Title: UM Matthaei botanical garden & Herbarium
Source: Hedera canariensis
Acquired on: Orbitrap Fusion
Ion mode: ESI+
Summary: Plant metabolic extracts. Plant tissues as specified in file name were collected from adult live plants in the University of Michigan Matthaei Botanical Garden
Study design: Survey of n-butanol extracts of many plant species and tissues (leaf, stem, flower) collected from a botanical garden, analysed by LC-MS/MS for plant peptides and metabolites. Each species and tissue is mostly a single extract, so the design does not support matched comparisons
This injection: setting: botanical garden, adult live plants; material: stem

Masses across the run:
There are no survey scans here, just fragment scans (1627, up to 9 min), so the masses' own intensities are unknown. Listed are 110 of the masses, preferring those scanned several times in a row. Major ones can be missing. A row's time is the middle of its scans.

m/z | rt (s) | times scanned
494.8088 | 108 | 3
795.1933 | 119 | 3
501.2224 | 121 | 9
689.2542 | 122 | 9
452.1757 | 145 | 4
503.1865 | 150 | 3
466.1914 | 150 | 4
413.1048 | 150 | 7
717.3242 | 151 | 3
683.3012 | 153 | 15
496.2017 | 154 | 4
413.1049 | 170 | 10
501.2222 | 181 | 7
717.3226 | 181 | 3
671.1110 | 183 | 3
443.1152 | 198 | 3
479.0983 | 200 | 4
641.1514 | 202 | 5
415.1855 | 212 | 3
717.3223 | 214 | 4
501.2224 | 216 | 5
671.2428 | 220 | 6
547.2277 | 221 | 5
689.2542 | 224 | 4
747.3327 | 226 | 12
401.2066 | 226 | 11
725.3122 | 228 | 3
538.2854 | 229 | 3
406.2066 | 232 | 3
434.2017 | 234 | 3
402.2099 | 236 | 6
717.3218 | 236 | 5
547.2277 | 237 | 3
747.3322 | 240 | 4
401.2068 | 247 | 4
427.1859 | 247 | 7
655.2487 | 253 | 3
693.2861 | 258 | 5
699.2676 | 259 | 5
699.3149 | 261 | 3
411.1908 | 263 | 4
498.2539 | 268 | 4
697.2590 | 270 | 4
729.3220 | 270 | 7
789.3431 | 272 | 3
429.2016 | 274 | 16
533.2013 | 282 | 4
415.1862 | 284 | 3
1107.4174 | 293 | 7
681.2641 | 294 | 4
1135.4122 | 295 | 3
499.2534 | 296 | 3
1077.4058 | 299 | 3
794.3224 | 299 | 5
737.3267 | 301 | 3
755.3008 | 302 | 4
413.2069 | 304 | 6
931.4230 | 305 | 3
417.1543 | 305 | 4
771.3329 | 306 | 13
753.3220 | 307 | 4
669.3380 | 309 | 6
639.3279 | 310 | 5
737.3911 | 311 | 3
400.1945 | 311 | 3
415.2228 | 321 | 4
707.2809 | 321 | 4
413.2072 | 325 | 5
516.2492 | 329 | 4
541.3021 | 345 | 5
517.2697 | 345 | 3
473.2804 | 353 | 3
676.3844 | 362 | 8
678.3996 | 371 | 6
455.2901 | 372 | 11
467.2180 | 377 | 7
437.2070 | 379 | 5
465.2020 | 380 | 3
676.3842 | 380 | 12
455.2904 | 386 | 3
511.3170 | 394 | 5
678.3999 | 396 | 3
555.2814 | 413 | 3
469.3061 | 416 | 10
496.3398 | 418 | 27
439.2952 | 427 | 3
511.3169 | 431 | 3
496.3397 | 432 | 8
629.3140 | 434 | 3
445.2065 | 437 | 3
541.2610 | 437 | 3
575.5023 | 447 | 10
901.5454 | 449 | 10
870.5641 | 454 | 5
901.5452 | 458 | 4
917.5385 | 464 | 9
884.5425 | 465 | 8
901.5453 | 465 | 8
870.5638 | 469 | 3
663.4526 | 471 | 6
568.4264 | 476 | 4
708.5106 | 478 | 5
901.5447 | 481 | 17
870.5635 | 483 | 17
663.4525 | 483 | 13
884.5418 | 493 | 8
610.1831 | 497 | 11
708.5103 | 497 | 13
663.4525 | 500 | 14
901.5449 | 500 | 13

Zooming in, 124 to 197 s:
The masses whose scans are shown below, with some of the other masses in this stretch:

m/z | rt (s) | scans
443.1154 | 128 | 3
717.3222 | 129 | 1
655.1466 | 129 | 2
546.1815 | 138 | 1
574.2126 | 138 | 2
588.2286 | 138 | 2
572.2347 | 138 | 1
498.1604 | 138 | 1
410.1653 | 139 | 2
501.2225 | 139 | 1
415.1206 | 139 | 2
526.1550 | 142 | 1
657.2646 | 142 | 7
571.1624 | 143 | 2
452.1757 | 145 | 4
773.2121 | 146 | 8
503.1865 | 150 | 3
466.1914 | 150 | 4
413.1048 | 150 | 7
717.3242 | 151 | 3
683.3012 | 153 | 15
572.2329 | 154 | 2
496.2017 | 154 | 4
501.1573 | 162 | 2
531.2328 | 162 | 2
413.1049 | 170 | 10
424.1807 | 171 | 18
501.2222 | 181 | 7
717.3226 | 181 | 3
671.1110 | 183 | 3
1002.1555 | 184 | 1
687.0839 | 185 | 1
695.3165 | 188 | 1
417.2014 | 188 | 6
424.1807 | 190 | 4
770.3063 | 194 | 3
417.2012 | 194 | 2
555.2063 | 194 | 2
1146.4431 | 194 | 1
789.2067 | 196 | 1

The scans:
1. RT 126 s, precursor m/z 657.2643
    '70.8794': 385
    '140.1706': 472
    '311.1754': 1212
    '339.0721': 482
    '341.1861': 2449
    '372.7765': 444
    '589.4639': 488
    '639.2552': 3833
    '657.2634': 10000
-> Neutral losses: H2O to 639.2552. Ranked ion formulas (unconfirmed): C33H41N2O12+, score 0.69. Top candidate: [M+H]+ of C33H40N2O12. If C33H41N2O12+: assigned product ions: 639.2552 C33H39N2O11+, 341.1861 C20H25N2O3+, 311.1754 C19H23N2O2+. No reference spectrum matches.

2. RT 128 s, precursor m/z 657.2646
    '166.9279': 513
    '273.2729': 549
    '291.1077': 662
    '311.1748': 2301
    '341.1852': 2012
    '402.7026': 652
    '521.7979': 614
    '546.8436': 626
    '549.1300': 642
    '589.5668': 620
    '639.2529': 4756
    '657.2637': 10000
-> Ranked ion formulas (unconfirmed): C33H41N2O12+, score 0.53. Top candidate: [M+H]+ of C33H40N2O12. If C33H41N2O12+: assigned product ions: 639.2529 C33H39N2O11+, 341.1852 C20H25N2O3+, 311.1748 C19H23N2O2+, 291.1077 C12H19O8+. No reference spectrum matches.

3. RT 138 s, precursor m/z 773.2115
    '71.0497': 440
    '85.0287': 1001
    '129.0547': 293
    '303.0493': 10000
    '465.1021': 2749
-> Ion C33H41O21+, likely [M+H]+ of C33H40O21; structure open. Likely class: Flavonoids.
Peak formulas, by exact mass:
- 465.1021: C21H21O12+
- 303.0493: C15H11O7+
- 85.0287: C4H5O2+
- 71.0497: C4H7O+
Chance of each structure for C33H40O21 [M+H]+:
- CC1OC(OC2C(Oc3c(-c4ccc(O)c(O)c4)oc4cc(OC5OC(CO)C(O)C(O)C5O)cc(O)c4c3=O)OC(CO)C(O)C2O)C(O)C(O)C1O 0.08
- CC1OC(OCC2OC(Oc3c(-c4ccc(O)cc4)oc4cc(O)c(OC5OC(CO)C(O)C(O)C5O)c(O)c4c3=O)C(O)C(O)C2O)C(O)C(O)C1O 0.04
- CC1OC(OCC2OC(Oc3cc(O)c4c(=O)c(OC5OC(CO)C(O)C(O)C5O)c(-c5ccc(O)c(O)c5)oc4c3)C(O)C(O)C2O)C(O)C(O)C1O 0.03
- not listed 0.85

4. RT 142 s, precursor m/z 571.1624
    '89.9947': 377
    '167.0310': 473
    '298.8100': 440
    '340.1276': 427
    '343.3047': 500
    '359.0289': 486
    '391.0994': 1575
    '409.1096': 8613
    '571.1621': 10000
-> Ion C23H32NaO15+, likely [M+Na]+ of C23H32O15; structure open.
Peak formulas, by exact mass:
- 571.1621: C23H32NaO15+ (precursor)
- 409.1096: C17H22NaO10+ loss of C6H10O5
- 391.0994: C17H20NaO9+ loss of C6H12O6
- 167.0310: C6H8NaO4+
Chance of each structure for C23H32O15 [M+Na]+:
- Sibiricose A6, COc1cc(C=CC(=O)OC2C(O)C(CO)OC2(CO)OC2OC(CO)C(O)C(O)C2O)cc(OC)c1O 0.13
- Sibiricose A1, COc1cc(C=CC(=O)OCC2OC(OC3(CO)OC(CO)C(O)C3O)C(O)C(O)C2O)cc(OC)c1O 0.04
- not listed 0.83

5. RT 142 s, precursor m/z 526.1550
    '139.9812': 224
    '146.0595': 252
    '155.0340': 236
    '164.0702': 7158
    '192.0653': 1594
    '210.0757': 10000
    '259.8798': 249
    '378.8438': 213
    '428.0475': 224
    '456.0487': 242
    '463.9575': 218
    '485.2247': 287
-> Ion formula probably C23H28NO13+.
Peak formulas, by exact mass:
- 210.0757: C10H12NO4+
- 192.0653: C10H10NO3+
- 164.0702: C9H10NO2+

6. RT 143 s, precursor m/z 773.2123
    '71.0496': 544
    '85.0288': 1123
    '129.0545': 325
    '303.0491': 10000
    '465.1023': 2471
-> Ion C33H41O21+, likely [M+H]+ of C33H40O21; structure open.
Peak formulas, by exact mass:
- 465.1023: C21H21O12+
- 303.0491: C15H11O7+
- 85.0288: C4H5O2+
- 71.0496: C4H7O+
Chance of each structure for C33H40O21 [M+H]+:
- CC1OC(OC2C(Oc3c(-c4ccc(O)c(O)c4)oc4cc(OC5OC(CO)C(O)C(O)C5O)cc(O)c4c3=O)OC(CO)C(O)C2O)C(O)C(O)C1O 0.08
- CC1OC(OCC2OC(Oc3c(-c4ccc(O)cc4)oc4cc(O)c(OC5OC(CO)C(O)C(O)C5O)c(O)c4c3=O)C(O)C(O)C2O)C(O)C(O)C1O 0.04
- CC1OC(OCC2OC(Oc3cc(O)c4c(=O)c(OC5OC(CO)C(O)C(O)C5O)c(-c5ccc(O)c(O)c5)oc4c3)C(O)C(O)C2O)C(O)C(O)C1O 0.03
- not listed 0.85

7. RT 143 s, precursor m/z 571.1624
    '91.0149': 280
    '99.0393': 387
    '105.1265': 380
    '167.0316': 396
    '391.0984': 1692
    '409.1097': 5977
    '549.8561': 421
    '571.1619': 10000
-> Ion C23H32NaO15+, likely [M+Na]+ of C23H32O15; structure open.
Peak formulas, by exact mass:
- 571.1619: C23H32NaO15+ (precursor)
- 409.1097: C17H22NaO10+ loss of C6H10O5
- 391.0984: C17H20NaO9+ loss of C6H12O6
- 167.0316: C6H8NaO4+
- 91.0149: C4H4NaO+
Chance of each structure for C23H32O15 [M+Na]+:
- Sibiricose A6, COc1cc(C=CC(=O)OC2C(O)C(CO)OC2(CO)OC2OC(CO)C(O)C(O)C2O)cc(OC)c1O 0.13
- Sibiricose A1, COc1cc(C=CC(=O)OCC2OC(OC3(CO)OC(CO)C(O)C3O)C(O)C(O)C2O)cc(OC)c1O 0.04
- not listed 0.83

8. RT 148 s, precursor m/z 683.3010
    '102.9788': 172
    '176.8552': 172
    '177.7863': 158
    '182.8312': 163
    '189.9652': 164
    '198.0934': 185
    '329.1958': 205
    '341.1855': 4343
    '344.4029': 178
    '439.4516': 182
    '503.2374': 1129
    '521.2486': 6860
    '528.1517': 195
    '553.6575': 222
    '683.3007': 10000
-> Neutral losses: C6H10O5 to 521.2486, C6H12O6 to 503.2374. Ranked ion formulas (unconfirmed): C32H47N2O14+, score 0.37. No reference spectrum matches.

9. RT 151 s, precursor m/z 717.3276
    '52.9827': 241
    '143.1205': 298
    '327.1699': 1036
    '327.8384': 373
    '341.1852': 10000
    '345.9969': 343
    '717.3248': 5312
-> Ranked ion formulas (unconfirmed): C29H53N2O18+, score 0.08. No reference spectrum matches.

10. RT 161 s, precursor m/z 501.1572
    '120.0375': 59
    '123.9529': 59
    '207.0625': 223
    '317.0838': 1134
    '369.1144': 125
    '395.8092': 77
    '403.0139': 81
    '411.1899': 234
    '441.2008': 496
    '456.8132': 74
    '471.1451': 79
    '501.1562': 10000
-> Tentatively COc1cc(OC2OC(COC3OC(C)C(O)C(O)C3O)C(O)C(O)C2O)cc(O)c1OC or a related isomer (C20H30O13, [M+Na]+). Likely class: Organooxygen compounds. Another ion of the same compound would help confirm this.
Peak formulas, by exact mass:
- 501.1562: C20H30NaO13+ (precursor)
- 369.1144: C15H22NaO9+ loss of C5H8O4
- 317.0838: C11H18NaO9+ loss of C9H12O4
- 207.0625: C9H12NaO4+

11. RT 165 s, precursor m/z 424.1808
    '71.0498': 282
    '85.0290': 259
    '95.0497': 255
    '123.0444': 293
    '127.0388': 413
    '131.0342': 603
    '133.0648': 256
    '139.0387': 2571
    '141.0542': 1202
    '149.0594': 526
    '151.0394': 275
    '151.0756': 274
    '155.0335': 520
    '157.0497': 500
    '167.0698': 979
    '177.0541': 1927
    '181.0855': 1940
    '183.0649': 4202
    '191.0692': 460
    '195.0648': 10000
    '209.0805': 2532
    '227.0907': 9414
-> Morroniside, C17H26O11, [M+NH4]+, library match (level 2). SMILES COC(=O)C1=COC(OC2OC(CO)C(O)C(O)C2O)C2C(C)OC(O)CC12 No standard was run, so an isomer is possible. Compound class: Organic oxygen compounds / Organooxygen compounds.
Peak formulas, by exact mass:
- 227.0907: C11H15O5+ loss of C6H15NO6
- 209.0805: C11H13O4+
- 195.0648: C10H11O4+
- 191.0692: C11H11O3+
- 183.0649: C9H11O4+
- 181.0855: C10H13O3+
- 177.0541: C10H9O3+
- 167.0698: C9H11O3+
- 157.0497: C7H9O4+
- 151.0756: C9H11O2+
- 149.0594: C9H9O2+
- 141.0542: C7H9O3+
- 139.0387: C7H7O3+
- 131.0342: C5H7O4+
- 127.0388: C6H7O3+

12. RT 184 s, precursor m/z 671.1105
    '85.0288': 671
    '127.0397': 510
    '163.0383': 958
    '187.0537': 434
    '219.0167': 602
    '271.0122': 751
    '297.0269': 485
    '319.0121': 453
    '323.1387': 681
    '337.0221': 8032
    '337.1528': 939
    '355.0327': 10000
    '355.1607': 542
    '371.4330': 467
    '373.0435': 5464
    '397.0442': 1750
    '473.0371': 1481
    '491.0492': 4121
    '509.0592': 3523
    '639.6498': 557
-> Ion C23H26F3N4O14S+; neutral C23H25F3N4O14S, RDBE 12; structure open.
Peak formulas, by exact mass:
- 85.0288: C4H5O2+

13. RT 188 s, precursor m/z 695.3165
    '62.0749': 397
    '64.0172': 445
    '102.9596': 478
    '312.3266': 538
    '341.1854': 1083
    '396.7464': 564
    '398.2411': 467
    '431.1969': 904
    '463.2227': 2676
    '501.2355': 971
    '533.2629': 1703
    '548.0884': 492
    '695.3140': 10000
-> Neutral losses: C6H10O5 to 533.2629. Ranked ion formulas (unconfirmed): C37H47N2O11+, score 0.26. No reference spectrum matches.

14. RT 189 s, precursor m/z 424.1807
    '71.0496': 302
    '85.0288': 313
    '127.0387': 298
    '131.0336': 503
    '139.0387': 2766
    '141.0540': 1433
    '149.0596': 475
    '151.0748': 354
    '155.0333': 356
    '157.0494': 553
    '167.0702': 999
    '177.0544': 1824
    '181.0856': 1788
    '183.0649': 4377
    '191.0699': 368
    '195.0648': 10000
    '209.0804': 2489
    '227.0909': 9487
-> Neutral formula C17H26O11 ([M+NH4]+); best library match Morroniside, SMILES COC(=O)C1=COC(OC2OC(CO)C(O)C(O)C2O)C2C(C)OC(O)CC12. Regioisomers cannot be ruled out by MS2.
Peak formulas, by exact mass:
- 227.0909: C11H15O5+ loss of C6H15NO6
- 209.0804: C11H13O4+
- 195.0648: C10H11O4+
- 191.0699: C11H11O3+
- 183.0649: C9H11O4+
- 181.0856: C10H13O3+
- 177.0544: C10H9O3+
- 167.0702: C9H11O3+
- 157.0494: C7H9O4+
- 151.0748: C9H11O2+
- 149.0596: C9H9O2+
- 141.0540: C7H9O3+
- 139.0387: C7H7O3+
- 131.0336: C5H7O4+
- 127.0387: C6H7O3+

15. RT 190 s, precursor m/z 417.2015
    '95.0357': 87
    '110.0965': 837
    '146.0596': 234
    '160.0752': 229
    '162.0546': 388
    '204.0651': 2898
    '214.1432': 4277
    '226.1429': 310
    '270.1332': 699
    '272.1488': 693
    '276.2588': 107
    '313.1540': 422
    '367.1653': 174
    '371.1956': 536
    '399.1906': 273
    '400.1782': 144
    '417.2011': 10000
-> Ion C22H29N2O6+, likely [M+H]+ of C22H28N2O6; structure open. Likely class: Corynanthean-type alkaloids.
Peak formulas, by exact mass:
- 417.2011: C22H29N2O6+ (precursor)
- 399.1906: C22H27N2O5+ loss of H2O
- 371.1956: C21H27N2O4+ loss of CH2O2
- 367.1653: C21H23N2O4+
- 313.1540: C18H21N2O3+ loss of C4H8O3
- 272.1488: C13H22NO5+ loss of C9H7NO
- 270.1332: C13H20NO5+ loss of C9H9NO
- 226.1429: C12H20NO3+ loss of C10H9NO3
- 214.1432: C11H20NO3+
- 204.0651: C11H10NO3+
- 162.0546: C9H8NO2+
- 160.0752: C10H10NO+
- 146.0596: C9H8NO+
- 110.0965: C7H12N+
Chance of each structure for C22H28N2O6 [M+H]+:
- CCC1CN2C(C(=O)O)Cc3c([nH]c4ccc(O)cc34)C2CC1C(CO)C(=O)OC 0.44
- not listed 0.56

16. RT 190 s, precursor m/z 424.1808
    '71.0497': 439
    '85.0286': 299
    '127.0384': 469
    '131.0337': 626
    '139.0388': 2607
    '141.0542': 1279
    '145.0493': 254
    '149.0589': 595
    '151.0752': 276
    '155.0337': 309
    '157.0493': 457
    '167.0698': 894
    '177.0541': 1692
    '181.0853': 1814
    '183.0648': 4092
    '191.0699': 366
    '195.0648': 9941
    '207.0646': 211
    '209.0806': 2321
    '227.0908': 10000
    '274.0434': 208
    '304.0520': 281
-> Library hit: Morroniside; C17H26O11; [M+NH4]+; COC(=O)C1=COC(OC2OC(CO)C(O)C(O)C2O)C2C(C)OC(O)CC12. No standard was run, so an isomer is possible.
Peak formulas, by exact mass:
- 227.0908: C11H15O5+ loss of C6H15NO6
- 209.0806: C11H13O4+
- 195.0648: C10H11O4+
- 191.0699: C11H11O3+
- 183.0648: C9H11O4+
- 181.0853: C10H13O3+
- 177.0541: C10H9O3+
- 167.0698: C9H11O3+
- 157.0493: C7H9O4+
- 151.0752: C9H11O2+
- 149.0589: C9H9O2+
- 141.0542: C7H9O3+
- 139.0388: C7H7O3+
- 131.0337: C5H7O4+
- 127.0384: C6H7O3+

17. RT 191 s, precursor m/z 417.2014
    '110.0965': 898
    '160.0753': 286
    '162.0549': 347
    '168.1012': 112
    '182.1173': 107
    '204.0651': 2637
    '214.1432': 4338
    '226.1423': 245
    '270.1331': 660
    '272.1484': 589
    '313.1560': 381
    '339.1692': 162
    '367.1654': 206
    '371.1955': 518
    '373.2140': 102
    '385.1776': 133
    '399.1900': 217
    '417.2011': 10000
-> Ion C22H29N2O6+, likely [M+H]+ of C22H28N2O6; structure open. Likely class: Corynanthean-type alkaloids.
Peak formulas, by exact mass:
- 417.2011: C22H29N2O6+ (precursor)
- 399.1900: C22H27N2O5+ loss of H2O
- 371.1955: C21H27N2O4+ loss of CH2O2
- 367.1654: C21H23N2O4+
- 272.1484: C13H22NO5+ loss of C9H7NO
- 270.1331: C13H20NO5+ loss of C9H9NO
- 214.1432: C11H20NO3+
- 204.0651: C11H10NO3+
- 162.0549: C9H8NO2+
- 160.0753: C10H10NO+
- 110.0965: C7H12N+
Chance of each structure for C22H28N2O6 [M+H]+:
- CCC1CN2C(C(=O)O)Cc3c([nH]c4ccc(O)cc34)C2CC1C(CO)C(=O)OC 0.44
- not listed 0.56

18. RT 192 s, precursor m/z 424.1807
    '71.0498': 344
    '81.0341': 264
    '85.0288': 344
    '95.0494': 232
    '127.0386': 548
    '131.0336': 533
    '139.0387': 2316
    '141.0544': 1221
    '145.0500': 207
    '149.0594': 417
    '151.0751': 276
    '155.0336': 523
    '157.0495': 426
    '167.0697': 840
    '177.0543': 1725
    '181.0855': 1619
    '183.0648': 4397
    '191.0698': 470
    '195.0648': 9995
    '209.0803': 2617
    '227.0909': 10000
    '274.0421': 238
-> [M+NH4]+, C17H26O11, COC(=O)C1=COC(OC2OC(CO)C(O)C(O)C2O)C2C(C)OC(O)CC12, Morroniside [level 2] Stereochemistry is not determined. Compound class: Organooxygen compounds.
Peak formulas, by exact mass:
- 227.0909: C11H15O5+ loss of C6H15NO6
- 209.0803: C11H13O4+
- 195.0648: C10H11O4+
- 191.0698: C11H11O3+
- 183.0648: C9H11O4+
- 181.0855: C10H13O3+
- 177.0543: C10H9O3+
- 167.0697: C9H11O3+
- 157.0495: C7H9O4+
- 151.0751: C9H11O2+
- 149.0594: C9H9O2+
- 141.0544: C7H9O3+
- 139.0387: C7H7O3+
- 131.0336: C5H7O4+
- 127.0386: C6H7O3+

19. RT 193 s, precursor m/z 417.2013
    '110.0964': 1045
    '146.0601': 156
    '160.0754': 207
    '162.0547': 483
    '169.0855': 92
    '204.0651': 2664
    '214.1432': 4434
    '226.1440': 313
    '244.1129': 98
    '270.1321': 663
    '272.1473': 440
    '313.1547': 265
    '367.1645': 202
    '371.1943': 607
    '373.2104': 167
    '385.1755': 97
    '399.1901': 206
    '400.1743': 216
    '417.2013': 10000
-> Ion C22H29N2O6+, likely [M+H]+ of C22H28N2O6; structure open. Likely class: Corynanthean-type alkaloids.
Peak formulas, by exact mass:
- 417.2013: C22H29N2O6+ (precursor)
- 400.1743: C22H26NO6+ loss of NH3
- 399.1901: C22H27N2O5+ loss of H2O
- 367.1645: C21H23N2O4+
- 313.1547: C18H21N2O3+ loss of C4H8O3
- 226.1440: C12H20NO3+ loss of C10H9NO3
- 214.1432: C11H20NO3+
- 204.0651: C11H10NO3+
- 162.0547: C9H8NO2+
- 160.0754: C10H10NO+
- 110.0964: C7H12N+
Chance of each structure for C22H28N2O6 [M+H]+:
- CCC1CN2C(C(=O)O)Cc3c([nH]c4ccc(O)cc34)C2CC1C(CO)C(=O)OC 0.44
- not listed 0.56

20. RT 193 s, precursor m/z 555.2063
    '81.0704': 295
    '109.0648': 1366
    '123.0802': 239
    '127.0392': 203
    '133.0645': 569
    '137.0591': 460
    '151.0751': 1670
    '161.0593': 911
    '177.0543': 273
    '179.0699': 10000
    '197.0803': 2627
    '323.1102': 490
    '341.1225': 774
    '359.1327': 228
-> Composition C26H35O13+; not identified further.
Peak formulas, by exact mass:
- 341.1225: C16H21O8+
- 197.0803: C10H13O4+
- 179.0699: C10H11O3+
- 161.0593: C10H9O2+
- 151.0751: C9H11O2+
- 137.0591: C8H9O2+
- 133.0645: C9H9O+
- 109.0648: C7H9O+

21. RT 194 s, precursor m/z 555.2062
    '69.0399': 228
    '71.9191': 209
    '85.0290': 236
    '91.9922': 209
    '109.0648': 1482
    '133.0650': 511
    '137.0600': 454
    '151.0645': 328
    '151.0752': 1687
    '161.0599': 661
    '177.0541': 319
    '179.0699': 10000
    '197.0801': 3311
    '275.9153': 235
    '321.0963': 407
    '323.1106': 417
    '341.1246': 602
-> Composition C26H35O13+; not identified further.
Peak formulas, by exact mass:
- 321.0963: C16H17O7+
- 197.0801: C10H13O4+
- 179.0699: C10H11O3+
- 161.0599: C10H9O2+
- 151.0752: C9H11O2+
- 137.0600: C8H9O2+
- 133.0650: C9H9O+
- 109.0648: C7H9O+

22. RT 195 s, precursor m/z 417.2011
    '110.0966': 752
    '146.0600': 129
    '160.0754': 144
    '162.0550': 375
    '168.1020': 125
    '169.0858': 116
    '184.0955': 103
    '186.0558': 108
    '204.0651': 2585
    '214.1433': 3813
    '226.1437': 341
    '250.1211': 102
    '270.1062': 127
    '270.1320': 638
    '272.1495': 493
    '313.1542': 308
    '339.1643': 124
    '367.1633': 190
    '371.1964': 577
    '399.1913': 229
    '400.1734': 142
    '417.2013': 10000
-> Ion C22H29N2O6+, likely [M+H]+ of C22H28N2O6; structure open. Likely class: Corynanthean-type alkaloids.
Peak formulas, by exact mass:
- 417.2013: C22H29N2O6+ (precursor)
- 399.1913: C22H27N2O5+ loss of H2O
- 371.1964: C21H27N2O4+ loss of CH2O2
- 313.1542: C18H21N2O3+ loss of C4H8O3
- 272.1495: C13H22NO5+ loss of C9H7NO
- 226.1437: C12H20NO3+ loss of C10H9NO3
- 214.1433: C11H20NO3+
- 204.0651: C11H10NO3+
- 162.0550: C9H8NO2+
- 110.0966: C7H12N+
Chance of each structure for C22H28N2O6 [M+H]+:
- CCC1CN2C(C(=O)O)Cc3c([nH]c4ccc(O)cc34)C2CC1C(CO)C(=O)OC 0.44
- not listed 0.56

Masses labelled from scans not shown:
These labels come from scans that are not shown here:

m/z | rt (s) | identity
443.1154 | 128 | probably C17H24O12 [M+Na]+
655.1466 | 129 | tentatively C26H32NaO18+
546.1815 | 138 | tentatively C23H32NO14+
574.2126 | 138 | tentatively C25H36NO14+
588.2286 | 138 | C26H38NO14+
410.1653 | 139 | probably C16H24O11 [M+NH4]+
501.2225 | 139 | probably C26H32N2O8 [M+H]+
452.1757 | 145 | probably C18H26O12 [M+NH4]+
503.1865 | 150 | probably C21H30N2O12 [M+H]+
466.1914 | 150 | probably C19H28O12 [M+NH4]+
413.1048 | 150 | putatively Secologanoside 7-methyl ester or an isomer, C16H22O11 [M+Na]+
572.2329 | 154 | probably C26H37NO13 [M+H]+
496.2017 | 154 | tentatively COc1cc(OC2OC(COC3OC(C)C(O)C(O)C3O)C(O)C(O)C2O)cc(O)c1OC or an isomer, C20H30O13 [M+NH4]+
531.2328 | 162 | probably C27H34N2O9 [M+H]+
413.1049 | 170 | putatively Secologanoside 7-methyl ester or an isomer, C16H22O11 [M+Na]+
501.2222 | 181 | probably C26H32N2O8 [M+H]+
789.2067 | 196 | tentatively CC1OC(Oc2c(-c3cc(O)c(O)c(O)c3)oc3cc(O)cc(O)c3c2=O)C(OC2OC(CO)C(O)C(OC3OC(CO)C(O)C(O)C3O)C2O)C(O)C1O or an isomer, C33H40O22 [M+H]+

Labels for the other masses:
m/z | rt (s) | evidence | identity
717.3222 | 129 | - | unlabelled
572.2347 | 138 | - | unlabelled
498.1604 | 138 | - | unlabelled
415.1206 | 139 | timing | probably [M+Na]+ of the molecule that gives 410.1653 (C16H24O11)
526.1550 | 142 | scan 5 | tentatively C23H28NO13+
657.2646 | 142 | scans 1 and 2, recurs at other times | unlabelled (perhaps background, or a peak's tail)
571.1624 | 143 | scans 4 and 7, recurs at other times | probably C23H32O15 [M+Na]+ (perhaps background, or a peak's tail)
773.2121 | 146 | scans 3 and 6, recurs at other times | probably C33H40O21 [M+H]+ (perhaps background, or a peak's tail)
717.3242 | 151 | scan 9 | unlabelled
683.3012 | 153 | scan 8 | unlabelled
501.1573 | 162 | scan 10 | tentatively COc1cc(OC2OC(COC3OC(C)C(O)C(O)C3O)C(O)C(O)C2O)cc(O)c1OC or an isomer, C20H30O13 [M+Na]+
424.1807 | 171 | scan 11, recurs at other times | putatively Morroniside or an isomer, C17H26O11 [M+NH4]+ (perhaps background, or a peak's tail)
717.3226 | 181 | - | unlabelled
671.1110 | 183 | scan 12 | C23H26F3N4O14S+
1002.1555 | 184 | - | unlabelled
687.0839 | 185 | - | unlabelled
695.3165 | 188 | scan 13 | unlabelled
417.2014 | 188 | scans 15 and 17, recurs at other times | probably C22H28N2O6 [M+H]+ (perhaps background, or a peak's tail)
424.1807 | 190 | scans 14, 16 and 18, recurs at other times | putatively Morroniside or an isomer, C17H26O11 [M+NH4]+ (perhaps background, or a peak's tail)
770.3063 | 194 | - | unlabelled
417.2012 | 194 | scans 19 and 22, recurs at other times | probably C22H28N2O6 [M+H]+ (perhaps background, or a peak's tail)
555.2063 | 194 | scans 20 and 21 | C26H35O13+
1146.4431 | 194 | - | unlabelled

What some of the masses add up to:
- At 139 s, 2 masses probably come from one molecule, C16H24O11: 410.1653 [M+NH4]+ and 415.1206 [M+Na]+.